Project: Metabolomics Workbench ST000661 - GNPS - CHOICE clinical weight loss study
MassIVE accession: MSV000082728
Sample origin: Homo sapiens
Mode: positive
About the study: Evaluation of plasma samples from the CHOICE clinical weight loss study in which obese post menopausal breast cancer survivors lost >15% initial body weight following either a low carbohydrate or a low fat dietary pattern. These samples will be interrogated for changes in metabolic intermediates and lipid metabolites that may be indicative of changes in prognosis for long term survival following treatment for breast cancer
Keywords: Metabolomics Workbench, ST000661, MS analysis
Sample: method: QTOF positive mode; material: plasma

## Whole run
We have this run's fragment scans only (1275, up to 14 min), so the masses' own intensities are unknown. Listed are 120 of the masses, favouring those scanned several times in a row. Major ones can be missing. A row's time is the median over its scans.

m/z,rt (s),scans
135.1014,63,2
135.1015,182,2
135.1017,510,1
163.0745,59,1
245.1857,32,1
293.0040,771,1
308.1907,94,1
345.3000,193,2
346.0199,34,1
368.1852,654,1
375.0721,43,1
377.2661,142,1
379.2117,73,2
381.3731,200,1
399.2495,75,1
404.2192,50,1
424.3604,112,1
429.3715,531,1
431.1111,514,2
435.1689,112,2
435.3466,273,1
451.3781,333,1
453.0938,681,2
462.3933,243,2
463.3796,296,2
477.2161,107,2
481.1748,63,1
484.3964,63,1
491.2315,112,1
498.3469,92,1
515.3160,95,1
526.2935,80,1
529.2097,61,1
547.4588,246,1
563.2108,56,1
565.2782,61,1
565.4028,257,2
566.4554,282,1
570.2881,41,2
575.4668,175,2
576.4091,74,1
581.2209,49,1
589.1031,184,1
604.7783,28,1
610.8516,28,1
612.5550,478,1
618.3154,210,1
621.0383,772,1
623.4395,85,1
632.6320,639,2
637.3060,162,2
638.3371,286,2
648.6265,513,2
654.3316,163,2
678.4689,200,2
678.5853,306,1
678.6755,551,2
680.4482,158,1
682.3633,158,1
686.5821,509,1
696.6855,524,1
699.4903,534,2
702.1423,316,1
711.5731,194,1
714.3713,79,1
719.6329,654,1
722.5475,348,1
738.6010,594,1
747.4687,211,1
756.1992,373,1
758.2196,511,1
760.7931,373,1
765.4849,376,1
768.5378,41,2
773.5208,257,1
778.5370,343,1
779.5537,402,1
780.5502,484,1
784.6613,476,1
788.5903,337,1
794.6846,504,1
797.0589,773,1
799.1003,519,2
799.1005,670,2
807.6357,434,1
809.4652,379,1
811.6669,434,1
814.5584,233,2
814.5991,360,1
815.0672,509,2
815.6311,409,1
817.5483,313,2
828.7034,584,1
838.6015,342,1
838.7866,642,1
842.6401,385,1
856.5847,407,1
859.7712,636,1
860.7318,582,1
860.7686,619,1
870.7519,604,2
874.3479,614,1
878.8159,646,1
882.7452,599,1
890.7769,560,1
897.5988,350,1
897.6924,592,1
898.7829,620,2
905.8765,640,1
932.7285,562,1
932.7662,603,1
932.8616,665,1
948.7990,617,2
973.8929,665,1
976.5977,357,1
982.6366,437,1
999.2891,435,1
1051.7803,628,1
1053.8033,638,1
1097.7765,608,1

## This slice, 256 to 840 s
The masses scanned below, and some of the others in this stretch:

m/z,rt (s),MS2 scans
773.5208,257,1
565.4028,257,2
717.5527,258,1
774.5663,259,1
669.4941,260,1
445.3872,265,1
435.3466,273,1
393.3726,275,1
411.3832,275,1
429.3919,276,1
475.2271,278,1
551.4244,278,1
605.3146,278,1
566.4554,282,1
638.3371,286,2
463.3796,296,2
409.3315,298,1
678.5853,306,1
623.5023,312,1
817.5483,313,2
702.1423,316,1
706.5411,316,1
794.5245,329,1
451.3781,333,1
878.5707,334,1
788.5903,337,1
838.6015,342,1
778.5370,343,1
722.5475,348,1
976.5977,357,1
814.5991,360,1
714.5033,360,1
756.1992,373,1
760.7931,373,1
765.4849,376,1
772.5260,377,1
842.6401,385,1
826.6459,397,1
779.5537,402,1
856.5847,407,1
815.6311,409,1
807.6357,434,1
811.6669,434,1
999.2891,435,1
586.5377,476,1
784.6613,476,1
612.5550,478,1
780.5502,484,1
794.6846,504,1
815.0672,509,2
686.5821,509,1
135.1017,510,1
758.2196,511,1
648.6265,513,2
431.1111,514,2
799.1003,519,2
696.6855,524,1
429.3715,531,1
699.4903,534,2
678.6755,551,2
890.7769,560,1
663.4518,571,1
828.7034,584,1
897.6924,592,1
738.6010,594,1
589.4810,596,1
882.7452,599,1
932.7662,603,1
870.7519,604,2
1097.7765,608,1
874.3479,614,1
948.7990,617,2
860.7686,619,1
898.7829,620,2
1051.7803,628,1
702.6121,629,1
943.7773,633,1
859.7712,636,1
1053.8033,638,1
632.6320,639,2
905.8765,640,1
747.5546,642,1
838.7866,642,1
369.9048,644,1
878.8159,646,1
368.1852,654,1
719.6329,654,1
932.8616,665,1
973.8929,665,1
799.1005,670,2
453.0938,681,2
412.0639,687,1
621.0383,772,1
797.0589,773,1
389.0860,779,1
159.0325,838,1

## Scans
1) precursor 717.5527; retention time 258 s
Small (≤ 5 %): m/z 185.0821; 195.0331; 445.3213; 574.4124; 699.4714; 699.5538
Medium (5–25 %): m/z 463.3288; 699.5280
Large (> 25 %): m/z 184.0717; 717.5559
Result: Ion formula probably C39H78N2O7P+. A better scan would help confirm this.

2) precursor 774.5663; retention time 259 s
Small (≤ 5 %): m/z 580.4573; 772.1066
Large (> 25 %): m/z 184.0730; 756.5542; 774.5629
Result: Probably PC 34:2;O, C42H80NO9P, as [M+H]+.
Fragment ions: 184.0730 C5H15NO4P+ | 756.5542 C42H79NO8P+ loss of H2O | 774.5629 precursor

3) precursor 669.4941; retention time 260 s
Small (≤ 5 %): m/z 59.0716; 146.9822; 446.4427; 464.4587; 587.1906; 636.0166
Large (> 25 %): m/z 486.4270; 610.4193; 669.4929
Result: A weak lead: SM 30:1;O2, C35H71N2O6P, [M+Na]+.
Fragment ions: 486.4270 C30H57NNaO2+ loss of C5H14NO4P | 610.4193 C32H62NNaO6P+ loss of C3H9N | 669.4929 precursor

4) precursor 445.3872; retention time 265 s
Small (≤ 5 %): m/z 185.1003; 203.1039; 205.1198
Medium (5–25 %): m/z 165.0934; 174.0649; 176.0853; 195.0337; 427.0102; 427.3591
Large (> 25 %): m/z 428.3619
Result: Precursor loses NH3 to 428.3619. Tentative formulas, best first: C27H49N4O+, score 0.44. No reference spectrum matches.

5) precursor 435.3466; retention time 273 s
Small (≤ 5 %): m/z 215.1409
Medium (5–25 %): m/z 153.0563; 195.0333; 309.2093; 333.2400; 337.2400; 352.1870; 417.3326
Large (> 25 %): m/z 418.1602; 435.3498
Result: Ion formula probably C27H47O4+. A better scan would help confirm this.

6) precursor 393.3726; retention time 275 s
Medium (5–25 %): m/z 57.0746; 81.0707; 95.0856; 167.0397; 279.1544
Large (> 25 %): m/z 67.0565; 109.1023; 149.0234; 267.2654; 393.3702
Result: Fragments with one fitting formula: 95.0856 C7H11+, 81.0707 C6H9+. No confident formula. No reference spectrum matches.

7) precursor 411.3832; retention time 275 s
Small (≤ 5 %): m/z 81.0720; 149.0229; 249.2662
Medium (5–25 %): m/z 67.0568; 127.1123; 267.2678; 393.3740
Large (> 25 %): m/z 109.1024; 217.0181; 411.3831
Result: Ion formula probably C26H51O3+.

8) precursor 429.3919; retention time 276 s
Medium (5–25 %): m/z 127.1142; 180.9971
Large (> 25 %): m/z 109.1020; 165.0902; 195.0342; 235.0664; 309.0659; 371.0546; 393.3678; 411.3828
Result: Ion formula probably C26H53O4+.

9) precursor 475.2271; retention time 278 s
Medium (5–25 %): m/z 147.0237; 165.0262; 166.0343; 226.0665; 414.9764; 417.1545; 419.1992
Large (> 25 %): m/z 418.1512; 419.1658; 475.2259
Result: Precursor loses C4H8 to 419.1658. No confident formula. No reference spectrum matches.

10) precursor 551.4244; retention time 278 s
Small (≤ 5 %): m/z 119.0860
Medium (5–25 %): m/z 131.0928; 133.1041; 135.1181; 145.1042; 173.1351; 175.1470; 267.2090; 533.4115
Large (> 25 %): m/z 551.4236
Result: Ion formula probably C40H55O+.

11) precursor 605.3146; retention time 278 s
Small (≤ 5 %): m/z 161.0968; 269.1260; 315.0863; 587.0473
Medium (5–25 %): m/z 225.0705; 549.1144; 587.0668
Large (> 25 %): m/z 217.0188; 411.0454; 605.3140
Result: Ion formula probably C33H51O6P2+.

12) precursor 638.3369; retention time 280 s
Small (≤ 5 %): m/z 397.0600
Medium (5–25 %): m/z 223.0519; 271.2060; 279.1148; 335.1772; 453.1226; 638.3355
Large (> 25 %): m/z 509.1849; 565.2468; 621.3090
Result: Ion formula probably C33H54NO7P2+.
Fragment ions: 223.0519 C11H12O3P+ | 271.2060 C19H27O+ | 279.1148 C15H20O3P+ | 335.1772 C19H28O3P+ | 453.1226 C21H27O7P2+ loss of C12H27N | 509.1849 C25H35O7P2+ loss of C8H19N | 565.2468 C29H43O7P2+ loss of C4H11N | 621.3090 C33H51O7P2+ loss of NH3 | 638.3355 precursor
Ranked candidates for C33H50O7P2 [M+NH4]+: CC(C)(C)c1ccc(OP2OCC3(CO2)COP(=O)(Oc2ccc(C(C)(C)C)cc2C(C)(C)C)OC3)c(C(C)(C)C)c1 (0.39) | other (0.61)

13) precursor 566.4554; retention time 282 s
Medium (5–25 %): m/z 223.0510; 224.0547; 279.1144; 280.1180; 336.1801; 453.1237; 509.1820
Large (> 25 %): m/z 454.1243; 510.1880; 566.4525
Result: Ion formula probably C30H65NO6P+.

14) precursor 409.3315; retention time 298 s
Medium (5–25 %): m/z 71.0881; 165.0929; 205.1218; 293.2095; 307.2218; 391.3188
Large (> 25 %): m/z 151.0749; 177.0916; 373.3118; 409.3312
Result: Ion formula probably C25H45O4+.
Fragment ions: 151.0749 C9H11O2+ | 177.0916 C11H13O2+ | 205.1218 C13H17O2+ | 293.2095 C18H29O3+ loss of C7H16O | 373.3118 C25H41O2+ loss of 2 H2O | 391.3188 C25H43O3+ loss of H2O | 409.3312 precursor

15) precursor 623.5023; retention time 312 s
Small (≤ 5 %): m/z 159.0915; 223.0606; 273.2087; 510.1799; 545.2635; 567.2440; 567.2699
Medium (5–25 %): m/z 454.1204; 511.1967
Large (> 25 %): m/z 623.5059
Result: Fragments with one fitting formula: 159.0915 C10H11N2+. Possible markers: 159.0915 (tryptophan immonium). No confident formula. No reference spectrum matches.

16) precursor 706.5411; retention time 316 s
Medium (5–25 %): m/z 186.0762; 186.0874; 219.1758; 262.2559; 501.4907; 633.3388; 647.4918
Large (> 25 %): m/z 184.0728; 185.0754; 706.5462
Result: Lipid: PC 30:0 (C38H76NO8P, [M+H]+). Sum composition; the individual chains are not resolved.
Fragment ions: 184.0728 C5H15NO4P+ | 706.5462 precursor

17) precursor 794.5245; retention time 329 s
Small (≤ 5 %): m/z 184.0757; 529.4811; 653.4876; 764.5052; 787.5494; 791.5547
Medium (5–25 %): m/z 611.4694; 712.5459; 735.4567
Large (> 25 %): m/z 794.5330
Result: Ion C42H78NNaO9P+, likely [M+Na]+ of C42H78NO9P; structure open.
Fragment ions: 184.0757 C12H10NO+ | 529.4811 C32H65O5+ | 735.4567 C39H69NaO9P+ loss of C3H9N | 794.5330 precursor

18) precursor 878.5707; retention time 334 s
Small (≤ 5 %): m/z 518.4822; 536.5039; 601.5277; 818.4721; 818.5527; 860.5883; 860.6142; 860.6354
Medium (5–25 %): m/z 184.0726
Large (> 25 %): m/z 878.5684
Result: Fragments are those of a phosphatidylcholine. Mass fits PC 44:12, C52H80NO8P, as [M+H]+.
Fragment ions: 184.0726 C5H15NO4P+ | 536.5039 C34H66NO3+ | 818.5527 C50H77NO6P+ loss of C2H4O2 | 878.5684 precursor

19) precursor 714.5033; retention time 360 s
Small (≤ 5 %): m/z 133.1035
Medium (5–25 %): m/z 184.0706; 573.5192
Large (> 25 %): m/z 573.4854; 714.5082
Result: Ion formula probably C39H73NO8P+.
Fragment ions: 573.4854 C37H65O4+ loss of C2H8NO4P | 714.5082 precursor

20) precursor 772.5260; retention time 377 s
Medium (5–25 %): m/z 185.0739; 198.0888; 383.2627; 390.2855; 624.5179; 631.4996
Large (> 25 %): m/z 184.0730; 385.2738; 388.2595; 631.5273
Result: Ion formula C45H75NO7P+; adduct and structure open. Class: Glycerophospholipids.
Fragment ions: 184.0730 C5H15NO4P+ | 198.0888 C6H17NO4P+ | 383.2627 C28H33N+• | 388.2595 C20H39NO4P+

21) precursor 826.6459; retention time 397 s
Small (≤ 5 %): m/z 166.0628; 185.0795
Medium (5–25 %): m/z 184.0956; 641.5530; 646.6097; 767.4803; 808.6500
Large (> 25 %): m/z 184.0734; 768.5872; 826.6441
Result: Ion formula probably C47H90N2O7P+. What was isolated is the M+1 isotope of that ion.

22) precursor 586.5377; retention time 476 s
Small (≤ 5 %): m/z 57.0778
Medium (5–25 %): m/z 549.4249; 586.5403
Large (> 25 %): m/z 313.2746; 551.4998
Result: Ion formula probably C35H72NO5+.

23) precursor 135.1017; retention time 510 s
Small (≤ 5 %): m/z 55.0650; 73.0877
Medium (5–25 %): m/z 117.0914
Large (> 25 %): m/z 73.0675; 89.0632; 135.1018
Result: Precursor loses H2O to 117.0914. Fragments with one fitting formula: 117.0914 C6H13O2+. No confident formula. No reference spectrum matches.

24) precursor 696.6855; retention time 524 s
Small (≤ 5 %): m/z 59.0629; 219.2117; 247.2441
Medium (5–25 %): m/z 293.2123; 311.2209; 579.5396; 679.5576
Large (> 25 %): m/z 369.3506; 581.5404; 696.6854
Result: Tentative formulas, best first: C44H90NO4+, score 0.79. Assuming C44H90NO4+: assigned product ions: 369.3506 C27H45+, 219.2117 C16H27+. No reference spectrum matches.

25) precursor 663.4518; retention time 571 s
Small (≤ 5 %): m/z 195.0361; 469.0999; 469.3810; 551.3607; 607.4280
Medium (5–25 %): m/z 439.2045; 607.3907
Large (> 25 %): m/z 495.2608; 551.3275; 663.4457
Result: Precursor loses C4H8 to 607.3907. Tentative formulas, best first: C35H69O7P2+, score 0.21. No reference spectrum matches.

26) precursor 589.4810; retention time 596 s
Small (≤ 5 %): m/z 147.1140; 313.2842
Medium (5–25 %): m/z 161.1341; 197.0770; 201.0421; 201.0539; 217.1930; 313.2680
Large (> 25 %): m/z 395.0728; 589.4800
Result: No confident formula. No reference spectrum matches.

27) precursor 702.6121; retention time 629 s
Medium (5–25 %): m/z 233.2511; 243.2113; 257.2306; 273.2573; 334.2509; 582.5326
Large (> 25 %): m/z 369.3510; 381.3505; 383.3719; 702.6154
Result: [M+NH4]+ of C48H76O2; a weak lead is SE 28:1/20:5, CCC=CCC=CCC=CCC=CCC=CCCCC(=O)OC1CCC2(C)C(=CCC3C2CCC2(C)C(C(C)CCC(C)C(C)C)CCC32)C1 or something close to it.
Fragment ions: 243.2113 C18H27+ | 273.2573 C20H33+ | 369.3510 C27H45+ | 381.3505 C28H45+ | 702.6154 precursor

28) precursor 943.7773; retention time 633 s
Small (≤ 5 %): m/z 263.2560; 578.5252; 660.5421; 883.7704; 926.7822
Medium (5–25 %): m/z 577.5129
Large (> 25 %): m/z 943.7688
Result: Ion formula probably C60H104NaO6+. This ion alone may not settle the call.

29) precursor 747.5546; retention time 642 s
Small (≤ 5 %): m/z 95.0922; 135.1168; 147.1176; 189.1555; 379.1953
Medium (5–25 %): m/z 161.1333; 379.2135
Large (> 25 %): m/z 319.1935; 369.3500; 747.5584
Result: Fragments with one fitting formula: 161.1333 C12H17+, 147.1176 C11H15+, 135.1168 C10H15+. No confident formula. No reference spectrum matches.

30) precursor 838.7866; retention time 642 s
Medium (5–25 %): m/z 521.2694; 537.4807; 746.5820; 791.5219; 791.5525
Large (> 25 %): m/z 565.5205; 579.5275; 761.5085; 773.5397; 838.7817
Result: Ion formula probably C52H104NO6+.

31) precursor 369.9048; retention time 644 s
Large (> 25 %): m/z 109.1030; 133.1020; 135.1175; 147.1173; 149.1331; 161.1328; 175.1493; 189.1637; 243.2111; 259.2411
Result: Fragments with one fitting formula: 161.1328 C12H17+, 149.1331 C11H17+, 147.1173 C11H15+, 135.1175 C10H15+, 133.1020 C10H13+. No confident formula. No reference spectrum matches.

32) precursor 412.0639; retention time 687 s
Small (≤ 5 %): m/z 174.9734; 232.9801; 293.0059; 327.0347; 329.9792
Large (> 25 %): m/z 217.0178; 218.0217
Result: Tentative formulas, best first: C15H19KNO10+, score 0.12. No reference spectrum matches.

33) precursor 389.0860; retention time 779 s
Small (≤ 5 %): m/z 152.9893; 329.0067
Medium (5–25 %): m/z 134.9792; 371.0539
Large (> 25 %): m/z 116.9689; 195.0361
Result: Ion C18H15F2N4O2S+, likely [M+H]+ of C18H14F2N4O2S; structure open.
Fragment ions: 116.9689 C3FNOS+• | 371.0539 C18H11F2N3O2S+•
Ranked candidates for C18H14F2N4O2S [M+H]+: CCOc1ccc2nc(NC(=O)c3ccc4nc(C(F)F)[nH]c4c3)sc2c1 (0.43) | other (0.57)

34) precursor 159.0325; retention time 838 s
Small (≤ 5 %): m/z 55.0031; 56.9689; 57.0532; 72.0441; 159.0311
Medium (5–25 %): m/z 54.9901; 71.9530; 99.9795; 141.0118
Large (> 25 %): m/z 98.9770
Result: Likely inorganic or metal-containing ion.

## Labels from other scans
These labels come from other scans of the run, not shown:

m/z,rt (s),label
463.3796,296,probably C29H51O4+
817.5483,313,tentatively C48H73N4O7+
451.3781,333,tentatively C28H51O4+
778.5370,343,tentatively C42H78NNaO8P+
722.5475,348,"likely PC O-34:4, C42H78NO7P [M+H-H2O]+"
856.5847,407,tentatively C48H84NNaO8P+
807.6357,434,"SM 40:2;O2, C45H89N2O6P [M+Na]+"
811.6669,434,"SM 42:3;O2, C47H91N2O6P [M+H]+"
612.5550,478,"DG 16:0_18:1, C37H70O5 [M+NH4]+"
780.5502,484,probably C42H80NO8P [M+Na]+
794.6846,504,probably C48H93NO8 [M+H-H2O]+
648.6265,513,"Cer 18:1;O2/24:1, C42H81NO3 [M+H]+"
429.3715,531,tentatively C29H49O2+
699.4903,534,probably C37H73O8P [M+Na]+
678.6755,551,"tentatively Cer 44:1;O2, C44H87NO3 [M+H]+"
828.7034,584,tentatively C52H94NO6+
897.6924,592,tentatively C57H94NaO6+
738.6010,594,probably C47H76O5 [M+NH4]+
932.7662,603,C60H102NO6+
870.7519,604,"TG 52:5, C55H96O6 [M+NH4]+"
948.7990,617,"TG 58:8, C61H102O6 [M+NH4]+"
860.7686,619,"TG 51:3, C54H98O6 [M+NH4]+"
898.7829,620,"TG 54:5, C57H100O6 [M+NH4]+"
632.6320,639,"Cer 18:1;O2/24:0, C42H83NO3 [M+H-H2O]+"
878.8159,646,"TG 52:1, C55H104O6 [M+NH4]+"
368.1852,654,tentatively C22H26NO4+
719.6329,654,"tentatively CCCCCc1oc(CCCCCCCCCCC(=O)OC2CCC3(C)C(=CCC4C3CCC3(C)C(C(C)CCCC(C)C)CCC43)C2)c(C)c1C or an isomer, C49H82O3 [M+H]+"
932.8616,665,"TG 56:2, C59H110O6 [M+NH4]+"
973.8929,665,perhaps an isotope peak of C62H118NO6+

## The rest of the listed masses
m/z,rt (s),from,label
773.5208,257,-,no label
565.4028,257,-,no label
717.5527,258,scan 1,tentatively C39H78N2O7P+
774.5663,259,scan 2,"likely PC 34:2;O, C42H80NO9P [M+H]+"
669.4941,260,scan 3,"tentatively SM 30:1;O2, C35H71N2O6P [M+Na]+"
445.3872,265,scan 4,no label
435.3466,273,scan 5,tentatively C27H47O4+
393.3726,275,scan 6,no label
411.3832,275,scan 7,tentatively C26H51O3+
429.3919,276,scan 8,tentatively C26H53O4+
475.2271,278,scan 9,no label
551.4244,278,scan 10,tentatively C40H55O+
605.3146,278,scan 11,tentatively C33H51O6P2+
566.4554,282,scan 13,tentatively C30H65NO6P+
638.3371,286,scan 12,tentatively C33H54NO7P2+
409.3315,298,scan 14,tentatively C25H45O4+
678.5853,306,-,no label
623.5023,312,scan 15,no label
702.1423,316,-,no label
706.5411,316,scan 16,"PC 30:0, C38H76NO8P [M+H]+"
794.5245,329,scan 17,probably C42H78NO9P [M+Na]+
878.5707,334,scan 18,"PC 44:12, C52H80NO8P [M+H]+"
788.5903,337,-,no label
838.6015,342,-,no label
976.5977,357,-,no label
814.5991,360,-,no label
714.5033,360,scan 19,tentatively C39H73NO8P+
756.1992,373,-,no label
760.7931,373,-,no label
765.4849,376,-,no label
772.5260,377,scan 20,C45H75NO7P+
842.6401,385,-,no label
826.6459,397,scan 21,perhaps an isotope peak of C47H90N2O7P+
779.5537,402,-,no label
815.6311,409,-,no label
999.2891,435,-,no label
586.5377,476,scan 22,tentatively C35H72NO5+
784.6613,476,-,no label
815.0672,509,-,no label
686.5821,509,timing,probably [M+K]+ of the molecule that gives 648.6265 (Cer 18:1;O2/24:1)
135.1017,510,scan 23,no label
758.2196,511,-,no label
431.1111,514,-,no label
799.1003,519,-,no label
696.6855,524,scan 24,no label
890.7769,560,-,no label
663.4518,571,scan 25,no label
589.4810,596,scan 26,no label
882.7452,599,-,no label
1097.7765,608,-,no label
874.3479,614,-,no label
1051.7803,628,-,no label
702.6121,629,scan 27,"tentatively SE 28:1/20:5 or an isomer, C48H76O2 [M+NH4]+"
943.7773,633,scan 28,tentatively C60H104NaO6+
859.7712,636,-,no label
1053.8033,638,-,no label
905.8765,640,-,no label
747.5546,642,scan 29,no label
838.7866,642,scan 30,tentatively C52H104NO6+
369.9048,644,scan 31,no label
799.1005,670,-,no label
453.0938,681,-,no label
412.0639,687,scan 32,no label
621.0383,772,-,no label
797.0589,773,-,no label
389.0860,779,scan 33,probably C18H14F2N4O2S [M+H]+
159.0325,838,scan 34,probably an inorganic or metal-containing ion

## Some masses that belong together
- At 513 s, 2 masses probably come from one molecule, Cer 18:1;O2/24:1 (C42H81NO3): 648.6265 [M+H]+ and 686.5821 [M+K]+.